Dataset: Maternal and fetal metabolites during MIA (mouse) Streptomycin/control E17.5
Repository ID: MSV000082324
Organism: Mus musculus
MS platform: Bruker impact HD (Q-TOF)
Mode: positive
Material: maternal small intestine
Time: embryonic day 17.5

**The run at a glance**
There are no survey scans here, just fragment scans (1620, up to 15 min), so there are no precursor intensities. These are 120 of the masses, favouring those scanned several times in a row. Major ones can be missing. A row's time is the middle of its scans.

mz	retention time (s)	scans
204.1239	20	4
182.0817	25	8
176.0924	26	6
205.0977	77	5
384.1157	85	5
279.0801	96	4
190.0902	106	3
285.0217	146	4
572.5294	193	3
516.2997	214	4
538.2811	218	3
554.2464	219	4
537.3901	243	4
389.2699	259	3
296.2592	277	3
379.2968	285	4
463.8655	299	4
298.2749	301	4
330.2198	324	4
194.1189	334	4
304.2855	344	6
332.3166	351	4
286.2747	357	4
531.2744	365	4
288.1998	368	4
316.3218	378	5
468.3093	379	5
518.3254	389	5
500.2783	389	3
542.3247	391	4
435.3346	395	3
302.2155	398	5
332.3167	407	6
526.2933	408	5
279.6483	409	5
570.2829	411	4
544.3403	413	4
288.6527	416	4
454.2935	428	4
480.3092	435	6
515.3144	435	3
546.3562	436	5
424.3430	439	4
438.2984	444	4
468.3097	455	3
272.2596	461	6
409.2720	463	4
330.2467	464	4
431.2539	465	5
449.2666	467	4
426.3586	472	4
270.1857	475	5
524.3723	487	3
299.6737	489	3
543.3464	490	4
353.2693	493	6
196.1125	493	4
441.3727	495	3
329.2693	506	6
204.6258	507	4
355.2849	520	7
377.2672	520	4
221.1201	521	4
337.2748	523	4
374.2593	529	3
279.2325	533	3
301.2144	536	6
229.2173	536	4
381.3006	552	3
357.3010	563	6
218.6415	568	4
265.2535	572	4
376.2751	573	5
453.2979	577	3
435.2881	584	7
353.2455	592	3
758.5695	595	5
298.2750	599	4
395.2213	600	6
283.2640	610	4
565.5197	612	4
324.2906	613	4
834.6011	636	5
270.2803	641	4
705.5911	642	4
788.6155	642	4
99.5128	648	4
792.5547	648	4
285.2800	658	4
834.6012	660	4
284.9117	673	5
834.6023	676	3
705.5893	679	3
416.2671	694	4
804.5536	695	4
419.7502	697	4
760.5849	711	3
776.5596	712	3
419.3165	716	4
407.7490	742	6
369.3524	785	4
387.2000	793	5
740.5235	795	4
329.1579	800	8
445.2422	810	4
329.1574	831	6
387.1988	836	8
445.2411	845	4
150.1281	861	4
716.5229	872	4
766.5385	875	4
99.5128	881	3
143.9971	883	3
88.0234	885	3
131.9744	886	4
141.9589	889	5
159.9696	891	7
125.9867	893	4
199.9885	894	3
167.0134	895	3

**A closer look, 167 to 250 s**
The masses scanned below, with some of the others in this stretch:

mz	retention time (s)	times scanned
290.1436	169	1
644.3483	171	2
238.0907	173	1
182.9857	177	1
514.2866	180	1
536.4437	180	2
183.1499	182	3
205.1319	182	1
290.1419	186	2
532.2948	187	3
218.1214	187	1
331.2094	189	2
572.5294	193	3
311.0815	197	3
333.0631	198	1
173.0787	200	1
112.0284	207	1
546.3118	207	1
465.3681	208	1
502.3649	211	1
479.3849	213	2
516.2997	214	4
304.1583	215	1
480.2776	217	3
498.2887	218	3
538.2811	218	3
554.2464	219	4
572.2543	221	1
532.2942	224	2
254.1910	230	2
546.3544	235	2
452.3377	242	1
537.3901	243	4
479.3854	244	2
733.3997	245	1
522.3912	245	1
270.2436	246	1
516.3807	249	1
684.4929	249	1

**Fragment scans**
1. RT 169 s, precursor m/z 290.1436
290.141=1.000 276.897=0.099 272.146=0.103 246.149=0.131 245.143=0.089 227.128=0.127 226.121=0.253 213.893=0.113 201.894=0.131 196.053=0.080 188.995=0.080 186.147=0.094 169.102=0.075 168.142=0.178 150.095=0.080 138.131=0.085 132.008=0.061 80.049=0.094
By mass alone: 169.102 C13H13+, 80.049 C5H6N+.

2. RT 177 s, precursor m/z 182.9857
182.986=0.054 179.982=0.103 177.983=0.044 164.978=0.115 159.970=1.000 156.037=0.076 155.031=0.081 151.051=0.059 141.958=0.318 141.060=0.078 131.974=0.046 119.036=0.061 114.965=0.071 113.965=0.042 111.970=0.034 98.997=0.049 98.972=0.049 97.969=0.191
Likely inorganic or metal-containing ion.

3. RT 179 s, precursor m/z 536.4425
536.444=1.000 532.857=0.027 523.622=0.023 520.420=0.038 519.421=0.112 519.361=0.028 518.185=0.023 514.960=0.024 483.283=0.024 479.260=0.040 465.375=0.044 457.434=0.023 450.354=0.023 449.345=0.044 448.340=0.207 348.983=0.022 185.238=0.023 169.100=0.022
Ion formula probably C31H58N3O4+. A better scan would help confirm this.

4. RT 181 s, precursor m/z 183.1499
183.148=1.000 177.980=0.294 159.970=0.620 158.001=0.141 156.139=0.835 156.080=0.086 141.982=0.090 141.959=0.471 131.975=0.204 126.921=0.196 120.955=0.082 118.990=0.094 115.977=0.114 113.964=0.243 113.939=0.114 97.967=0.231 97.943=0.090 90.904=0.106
Composition C10H19N2O+; not identified further. A better scan would help confirm this. Some main peaks are unassigned, so the spectrum may be mixed.

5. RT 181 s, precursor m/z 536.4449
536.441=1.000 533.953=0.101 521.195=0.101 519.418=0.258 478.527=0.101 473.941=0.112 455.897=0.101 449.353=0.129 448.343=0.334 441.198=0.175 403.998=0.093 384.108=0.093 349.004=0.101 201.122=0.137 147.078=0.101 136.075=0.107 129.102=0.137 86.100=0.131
Ion formula probably C31H58N3O4+. A better scan would help confirm this.

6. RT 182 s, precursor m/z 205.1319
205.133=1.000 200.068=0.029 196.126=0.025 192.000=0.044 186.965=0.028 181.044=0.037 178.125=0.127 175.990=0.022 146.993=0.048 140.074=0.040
Composition C10H18N2NaO+; not identified further. This ion alone may not settle the call.

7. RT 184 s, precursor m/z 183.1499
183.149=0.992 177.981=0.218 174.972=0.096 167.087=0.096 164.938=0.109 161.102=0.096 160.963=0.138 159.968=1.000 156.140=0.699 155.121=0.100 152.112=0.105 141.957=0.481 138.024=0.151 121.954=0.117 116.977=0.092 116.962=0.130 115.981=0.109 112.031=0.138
Composition C10H19N2O+; not identified further. A better scan would help confirm this. Some main peaks are unassigned, so the spectrum may be mixed.

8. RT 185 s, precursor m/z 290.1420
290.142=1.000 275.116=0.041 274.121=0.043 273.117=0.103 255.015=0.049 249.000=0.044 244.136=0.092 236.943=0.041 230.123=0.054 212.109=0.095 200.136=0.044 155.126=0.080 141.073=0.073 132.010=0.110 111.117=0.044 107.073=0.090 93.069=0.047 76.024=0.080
Precursor loses CH2O2 to 244.136. By mass alone: 111.117 C8H15+.

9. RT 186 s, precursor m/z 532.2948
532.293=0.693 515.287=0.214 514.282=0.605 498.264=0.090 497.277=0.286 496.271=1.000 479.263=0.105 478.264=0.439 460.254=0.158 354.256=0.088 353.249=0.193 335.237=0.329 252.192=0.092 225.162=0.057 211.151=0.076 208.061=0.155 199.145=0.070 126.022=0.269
Likely formula C26H45NO8S ([M+H]+, ion C26H46NO8S+). A better scan would help confirm this.
Assigned peaks: 126.022 C2H8NO3S+; 208.061 C10H10NO4+; 211.151 C13H23S+; 335.237 C24H31O+; 353.249 C24H33O2+; 460.254 C26H38NO4S+; 478.264 C26H40NO5S+; 496.271 C26H42NO6S+; 514.282 C26H44NO7S+; 532.293 precursor

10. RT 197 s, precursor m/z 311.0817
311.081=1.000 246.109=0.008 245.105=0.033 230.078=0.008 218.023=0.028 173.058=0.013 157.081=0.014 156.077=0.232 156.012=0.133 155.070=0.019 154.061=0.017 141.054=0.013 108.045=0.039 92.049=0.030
[M+H]+, C12H14N4O4S, COc1cc(NS(=O)(=O)c2ccc(N)cc2)nc(OC)n1, Sulfadimethoxine [level 2] The isomer Sulfadoxine (COc1ncnc(NS(=O)(=O)c2ccc(N)cc2)c1OC) fits about as well. Compound class: Benzenoids > Benzene and substituted derivatives.
Assigned peaks: 92.049 C6H6N+; 108.045 C6H6NO+; 154.061 C6H8N3O2+; 155.070 C8H11O3+; 156.012 C6H6NO2S+; 156.077 C6H10N3O2+; 218.023 C6H8N3O4S+; 311.081 precursor

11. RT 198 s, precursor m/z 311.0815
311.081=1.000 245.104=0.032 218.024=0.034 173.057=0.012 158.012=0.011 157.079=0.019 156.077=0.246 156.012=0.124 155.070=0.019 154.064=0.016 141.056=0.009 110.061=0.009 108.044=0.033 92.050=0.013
Level 2: Sulfadimethoxine | C12H14N4O4S | [M+H]+ | COc1cc(NS(=O)(=O)c2ccc(N)cc2)nc(OC)n1 The spectrum does not separate it from Sulfadoxine (COc1ncnc(NS(=O)(=O)c2ccc(N)cc2)c1OC). (Benzenoids > Benzene and substituted derivatives).
Assigned peaks: 92.050 C6H6N+; 108.044 C6H6NO+; 110.061 C6H8NO+; 156.012 C6H6NO2S+; 156.077 C6H10N3O2+; 218.024 C6H8N3O4S+; 245.104 C12H13N4O2+; 311.081 precursor

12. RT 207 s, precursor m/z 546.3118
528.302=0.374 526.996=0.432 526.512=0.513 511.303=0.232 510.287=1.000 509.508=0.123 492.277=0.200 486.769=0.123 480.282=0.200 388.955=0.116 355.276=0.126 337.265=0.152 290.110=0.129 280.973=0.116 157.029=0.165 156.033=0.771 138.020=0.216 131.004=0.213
Ion formula probably C27H48NO8S+.

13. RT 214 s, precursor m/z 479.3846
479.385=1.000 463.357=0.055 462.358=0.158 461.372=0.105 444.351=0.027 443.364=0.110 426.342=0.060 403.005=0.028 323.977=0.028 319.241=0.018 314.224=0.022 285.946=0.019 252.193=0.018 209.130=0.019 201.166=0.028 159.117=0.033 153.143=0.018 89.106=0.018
Composition C28H51N2O4+; not identified further. Class: Steroids and steroid derivatives.
Assigned peaks: 89.106 C4H13N2+; 159.117 C12H15+; 443.364 C28H47N2O2+; 461.372 C28H49N2O3+; 462.358 C28H48NO4+; 479.385 precursor
Chance of each structure for C28H50N2O4 [M+H]+: Putrescine-CA, CC(CCC(=O)NCCCCN)C1CCC2C3C(O)CC4CC(O)CCC4(C)C3CC(O)C12C: 0.17; CC(CCC(=O)NCCCCN)C1CCC2C3C(O)C(O)C4CC(O)CCC4(C)C3CCC12C (in silico): 0.09; COC(=O)CCC(C)C1CCC2C3CCC4CC(O)(CNCCN)CCC4(C)C3CC(O)C12C: 0.05; not listed: 0.69

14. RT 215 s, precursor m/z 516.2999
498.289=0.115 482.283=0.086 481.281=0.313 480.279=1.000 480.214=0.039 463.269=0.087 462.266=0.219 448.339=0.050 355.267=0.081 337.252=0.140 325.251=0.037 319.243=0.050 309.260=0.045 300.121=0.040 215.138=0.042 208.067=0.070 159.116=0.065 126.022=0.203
[M+H]+ of C26H45NO7S: taurohyocholic acid, CC(CCC(=O)NCCS(=O)(=O)O)C1CCC2C3C(O)C(O)C4CC(O)CCC4(C)C3CCC12C, or an isomer much like it. Class: Steroids and steroid derivatives.
Assigned peaks: 126.022 C2H8NO3S+; 159.116 C12H15+; 309.260 C20H37S+; 319.243 C24H31+; 337.252 C24H33O+; 355.267 C21H39O2S+; 462.266 C26H40NO4S+; 480.279 C26H42NO5S+; 498.289 C26H44NO6S+
Chance of each structure for C26H45NO7S [M+H]+: taurohyocholic acid, CC(CCC(=O)NCCS(=O)(=O)O)C1CCC2C3C(O)C(O)C4CC(O)CCC4(C)C3CCC12C: 0.27; CC(CCC(=O)NCCS(=O)(=O)O)C1CCC2C3CC(O)C4CC(O)CCC4(C)C3CC(O)C12C: 0.07; CC(CCC(=O)NCCS(=O)(=O)O)C1CCC2C3(O)CCC4CC(O)CCC4(C)C3CC(O)C12C: 0.05; not listed: 0.61

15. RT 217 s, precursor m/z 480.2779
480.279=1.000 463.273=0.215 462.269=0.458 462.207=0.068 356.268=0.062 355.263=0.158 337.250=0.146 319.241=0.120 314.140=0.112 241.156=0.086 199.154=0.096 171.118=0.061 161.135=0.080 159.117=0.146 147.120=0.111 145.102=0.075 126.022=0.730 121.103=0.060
Elutes with scan 14, and together they fit one molecule, C26H45NO7S, as [M+H]+ there and [M+H-2H2O]+ here. So this ion is probably C26H42NO5S+.
Assigned peaks: 126.022 C2H8NO3S+; 145.102 C11H13+; 147.120 C8H19S+; 159.117 C12H15+; 355.263 C24H35O2+; 462.269 C26H40NO4S+; 480.279 precursor

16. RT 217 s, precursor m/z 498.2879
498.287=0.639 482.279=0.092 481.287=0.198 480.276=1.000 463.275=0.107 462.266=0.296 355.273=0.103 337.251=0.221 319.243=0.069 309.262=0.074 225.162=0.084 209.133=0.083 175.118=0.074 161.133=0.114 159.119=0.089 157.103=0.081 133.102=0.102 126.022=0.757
Comes out with scan 14, and the two masses fit one molecule, C26H45NO7S, as [M+H]+ there and [M+H-H2O]+ here. The ion is then C26H44NO6S+.
Assigned peaks: 126.022 C2H8NO3S+; 133.102 C10H13+; 161.133 C12H17+; 209.133 C16H17+; 309.262 C20H37S+; 319.243 C24H31+; 462.266 C26H40NO4S+; 463.275 C26H41NO4S+•; 481.287 C26H43NO5S+•; 498.287 precursor

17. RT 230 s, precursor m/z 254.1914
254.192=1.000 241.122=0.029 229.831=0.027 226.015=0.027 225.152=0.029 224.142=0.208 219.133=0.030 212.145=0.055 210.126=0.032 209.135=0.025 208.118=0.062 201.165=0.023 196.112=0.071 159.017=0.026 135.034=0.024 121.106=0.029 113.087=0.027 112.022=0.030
Ion formula probably C18H24N+. A better scan would help confirm this.

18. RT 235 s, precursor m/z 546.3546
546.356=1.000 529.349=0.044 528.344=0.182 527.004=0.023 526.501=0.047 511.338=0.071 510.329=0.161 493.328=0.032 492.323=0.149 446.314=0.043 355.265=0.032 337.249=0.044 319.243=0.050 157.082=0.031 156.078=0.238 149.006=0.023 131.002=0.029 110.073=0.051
[M+H]+ of C30H47N3O6: His-CA, CC(CCC(=O)NC(Cc1cnc[nH]1)C(=O)O)C1CCC2C3C(O)CC4CC(O)CCC4(C)C3CC(O)C12C, or an isomer much like it. Class: Steroids and steroid derivatives.
Assigned peaks: 156.078 C6H10N3O2+; 319.243 C24H31+; 337.249 C19H33N2O3+; 355.265 C24H35O2+; 446.314 C26H42N2O4+•; 492.323 C30H42N3O3+; 528.344 C30H46N3O5+; 546.356 precursor
Chance of each structure for C30H47N3O6 [M+H]+: His-CA, CC(CCC(=O)NC(Cc1cnc[nH]1)C(=O)O)C1CCC2C3C(O)CC4CC(O)CCC4(C)C3CC(O)C12C: 0.49; not listed: 0.51

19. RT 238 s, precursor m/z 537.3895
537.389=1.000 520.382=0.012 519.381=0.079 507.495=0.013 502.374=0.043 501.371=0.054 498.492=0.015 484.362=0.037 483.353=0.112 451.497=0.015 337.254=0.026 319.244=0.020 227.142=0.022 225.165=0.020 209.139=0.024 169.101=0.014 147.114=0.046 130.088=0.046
Composition C30H53N2O6+; not identified further. A better scan would help confirm this.

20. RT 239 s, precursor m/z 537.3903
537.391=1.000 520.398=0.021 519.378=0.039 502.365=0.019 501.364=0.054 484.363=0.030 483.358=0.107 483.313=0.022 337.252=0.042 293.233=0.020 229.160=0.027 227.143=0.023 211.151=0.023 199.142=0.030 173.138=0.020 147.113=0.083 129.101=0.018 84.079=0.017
Likely formula C30H52N2O6 ([M+H]+, ion C30H53N2O6+).

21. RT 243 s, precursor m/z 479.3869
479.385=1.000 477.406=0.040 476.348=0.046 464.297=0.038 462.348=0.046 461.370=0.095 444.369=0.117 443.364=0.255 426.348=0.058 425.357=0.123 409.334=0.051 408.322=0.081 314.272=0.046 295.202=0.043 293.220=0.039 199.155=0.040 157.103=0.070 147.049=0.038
Precursor loses 2 H2O to 443.364, 3 H2O to 425.357.

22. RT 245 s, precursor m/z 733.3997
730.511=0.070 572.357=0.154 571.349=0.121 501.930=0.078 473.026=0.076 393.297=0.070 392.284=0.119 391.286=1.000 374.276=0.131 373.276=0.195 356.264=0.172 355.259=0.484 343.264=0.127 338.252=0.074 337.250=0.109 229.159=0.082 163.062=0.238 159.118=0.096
Precursor loses C6H10O5 to 571.349.

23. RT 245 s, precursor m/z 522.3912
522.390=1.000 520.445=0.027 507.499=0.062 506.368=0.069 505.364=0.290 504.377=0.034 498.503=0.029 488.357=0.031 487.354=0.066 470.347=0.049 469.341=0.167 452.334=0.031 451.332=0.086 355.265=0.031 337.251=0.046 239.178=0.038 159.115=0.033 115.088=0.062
Precursor loses NH3 to 505.364, H2O + NH3 to 487.354.

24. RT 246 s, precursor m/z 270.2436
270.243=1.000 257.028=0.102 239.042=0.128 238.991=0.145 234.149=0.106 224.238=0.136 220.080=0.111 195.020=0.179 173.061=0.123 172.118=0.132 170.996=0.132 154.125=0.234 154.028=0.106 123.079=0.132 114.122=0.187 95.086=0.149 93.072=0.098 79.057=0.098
Ion formula probably C16H32NO2+. Some main peaks are unassigned, so the spectrum may be mixed.

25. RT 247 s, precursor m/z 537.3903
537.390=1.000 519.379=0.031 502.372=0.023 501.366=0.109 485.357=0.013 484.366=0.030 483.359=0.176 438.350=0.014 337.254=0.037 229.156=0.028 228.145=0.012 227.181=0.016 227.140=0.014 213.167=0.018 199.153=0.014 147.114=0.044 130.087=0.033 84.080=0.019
[M+H]+ of C30H52N2O6; best candidate, uncertain: Lys-CA, CC(CCC(=O)NC(CCCCN)C(=O)O)C1CCC2C3C(O)CC4CC(O)CCC4(C)C3CC(O)C12C. Class: Steroids and steroid derivatives.
Assigned peaks: 84.080 C5H10N+; 130.087 C6H12NO2+; 147.114 C6H15N2O2+; 227.140 C11H19N2O3+; 229.156 C11H21N2O3+; 483.359 C30H47N2O3+; 484.366 C27H50NO6+; 519.379 C30H51N2O5+; 537.390 precursor
Chance of each structure for C30H52N2O6 [M+H]+: Lys-CA, CC(CCC(=O)NC(CCCCN)C(=O)O)C1CCC2C3C(O)CC4CC(O)CCC4(C)C3CC(O)C12C: 0.53; not listed: 0.47

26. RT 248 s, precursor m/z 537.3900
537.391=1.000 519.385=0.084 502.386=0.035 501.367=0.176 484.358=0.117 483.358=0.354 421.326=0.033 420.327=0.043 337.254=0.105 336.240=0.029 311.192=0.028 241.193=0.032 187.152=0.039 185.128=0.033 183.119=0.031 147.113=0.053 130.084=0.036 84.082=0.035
Likely formula C30H52N2O6 ([M+H]+, ion C30H53N2O6+). Class: Steroids and steroid derivatives.
Assigned peaks: 147.113 C6H15N2O2+; 185.128 C9H17N2O2+; 241.193 C13H25N2O2+; 336.240 C16H34NO6+; 420.327 C29H42NO+; 421.326 C21H45N2O6+; 483.358 C30H47N2O3+; 501.367 C30H49N2O4+; 537.391 precursor
Chance of each structure for C30H52N2O6 [M+H]+: Lys-CA, CC(CCC(=O)NC(CCCCN)C(=O)O)C1CCC2C3C(O)CC4CC(O)CCC4(C)C3CC(O)C12C: 0.23; CC(CCC(=O)NCCCCC(N)C(=O)O)C1CCC2C3C(O)C(O)C4CC(O)CCC4(C)C3CCC12C (in silico): 0.05; CC(CCC(=O)C(N)(CCCCN)C(=O)O)C1CCC2C3C(O)CC4CC(O)CCC4(C)C3CC(O)C12C: 0.03; not listed: 0.69

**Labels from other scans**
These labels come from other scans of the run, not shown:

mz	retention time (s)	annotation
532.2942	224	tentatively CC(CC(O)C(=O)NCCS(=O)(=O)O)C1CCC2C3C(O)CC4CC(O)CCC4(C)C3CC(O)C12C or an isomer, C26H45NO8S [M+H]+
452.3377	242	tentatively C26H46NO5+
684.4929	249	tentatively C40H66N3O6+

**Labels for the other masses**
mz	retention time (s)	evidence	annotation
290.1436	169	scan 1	no label
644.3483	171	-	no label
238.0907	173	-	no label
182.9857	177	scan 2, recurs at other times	probably an inorganic or metal-containing ion (perhaps background, or a peak's tail)
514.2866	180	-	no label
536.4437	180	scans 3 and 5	tentatively C31H58N3O4+
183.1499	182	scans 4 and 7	probably C10H19N2O+ (the spectrum may be mixed)
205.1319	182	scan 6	probably C10H18N2NaO+
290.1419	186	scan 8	no label
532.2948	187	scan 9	probably C26H45NO8S [M+H]+
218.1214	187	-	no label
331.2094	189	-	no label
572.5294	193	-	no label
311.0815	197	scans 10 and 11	putatively Sulfadimethoxine or an isomer, C12H14N4O4S [M+H]+, often an added standard
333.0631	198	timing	probably [M+Na]+ of the molecule that gives 311.0815 (putatively Sulfadimethoxine or an isomer), often an added standard
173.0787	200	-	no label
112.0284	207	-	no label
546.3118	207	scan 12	tentatively C27H48NO8S+
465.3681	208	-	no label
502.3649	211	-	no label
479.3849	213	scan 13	C28H51N2O4+
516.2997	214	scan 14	taurohyocholic acid or an isomer, C26H45NO7S [M+H]+
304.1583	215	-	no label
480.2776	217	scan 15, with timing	probably [M+H-2H2O]+ of the molecule that gives 516.2997 (taurohyocholic acid or an isomer)
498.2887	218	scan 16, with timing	probably [M+H-H2O]+ of the molecule that gives 516.2997 (taurohyocholic acid or an isomer)
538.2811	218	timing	probably [M+Na]+ of the molecule that gives 516.2997 (taurohyocholic acid or an isomer)
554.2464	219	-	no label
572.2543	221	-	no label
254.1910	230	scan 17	tentatively C18H24N+
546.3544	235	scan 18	His-CA or an isomer, C30H47N3O6 [M+H]+
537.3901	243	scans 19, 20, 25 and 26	tentatively Lys-CA, C30H52N2O6 [M+H]+
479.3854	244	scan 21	no label
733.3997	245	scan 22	no label
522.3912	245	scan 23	no label
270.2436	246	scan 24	tentatively C16H32NO2+ (the spectrum may be mixed)
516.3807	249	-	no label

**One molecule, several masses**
- At 197 s, 2 masses probably come from one molecule, putatively Sulfadimethoxine or an isomer (C12H14N4O4S), often an added standard: 311.0815 [M+H]+ and 333.0631 [M+Na]+.
- At 214 s, 4 masses probably come from one molecule, taurohyocholic acid or an isomer (C26H45NO7S): 516.2997 [M+H]+, 538.2811 [M+Na]+, 498.2887 [M+H-H2O]+ and 480.2776 [M+H-2H2O]+.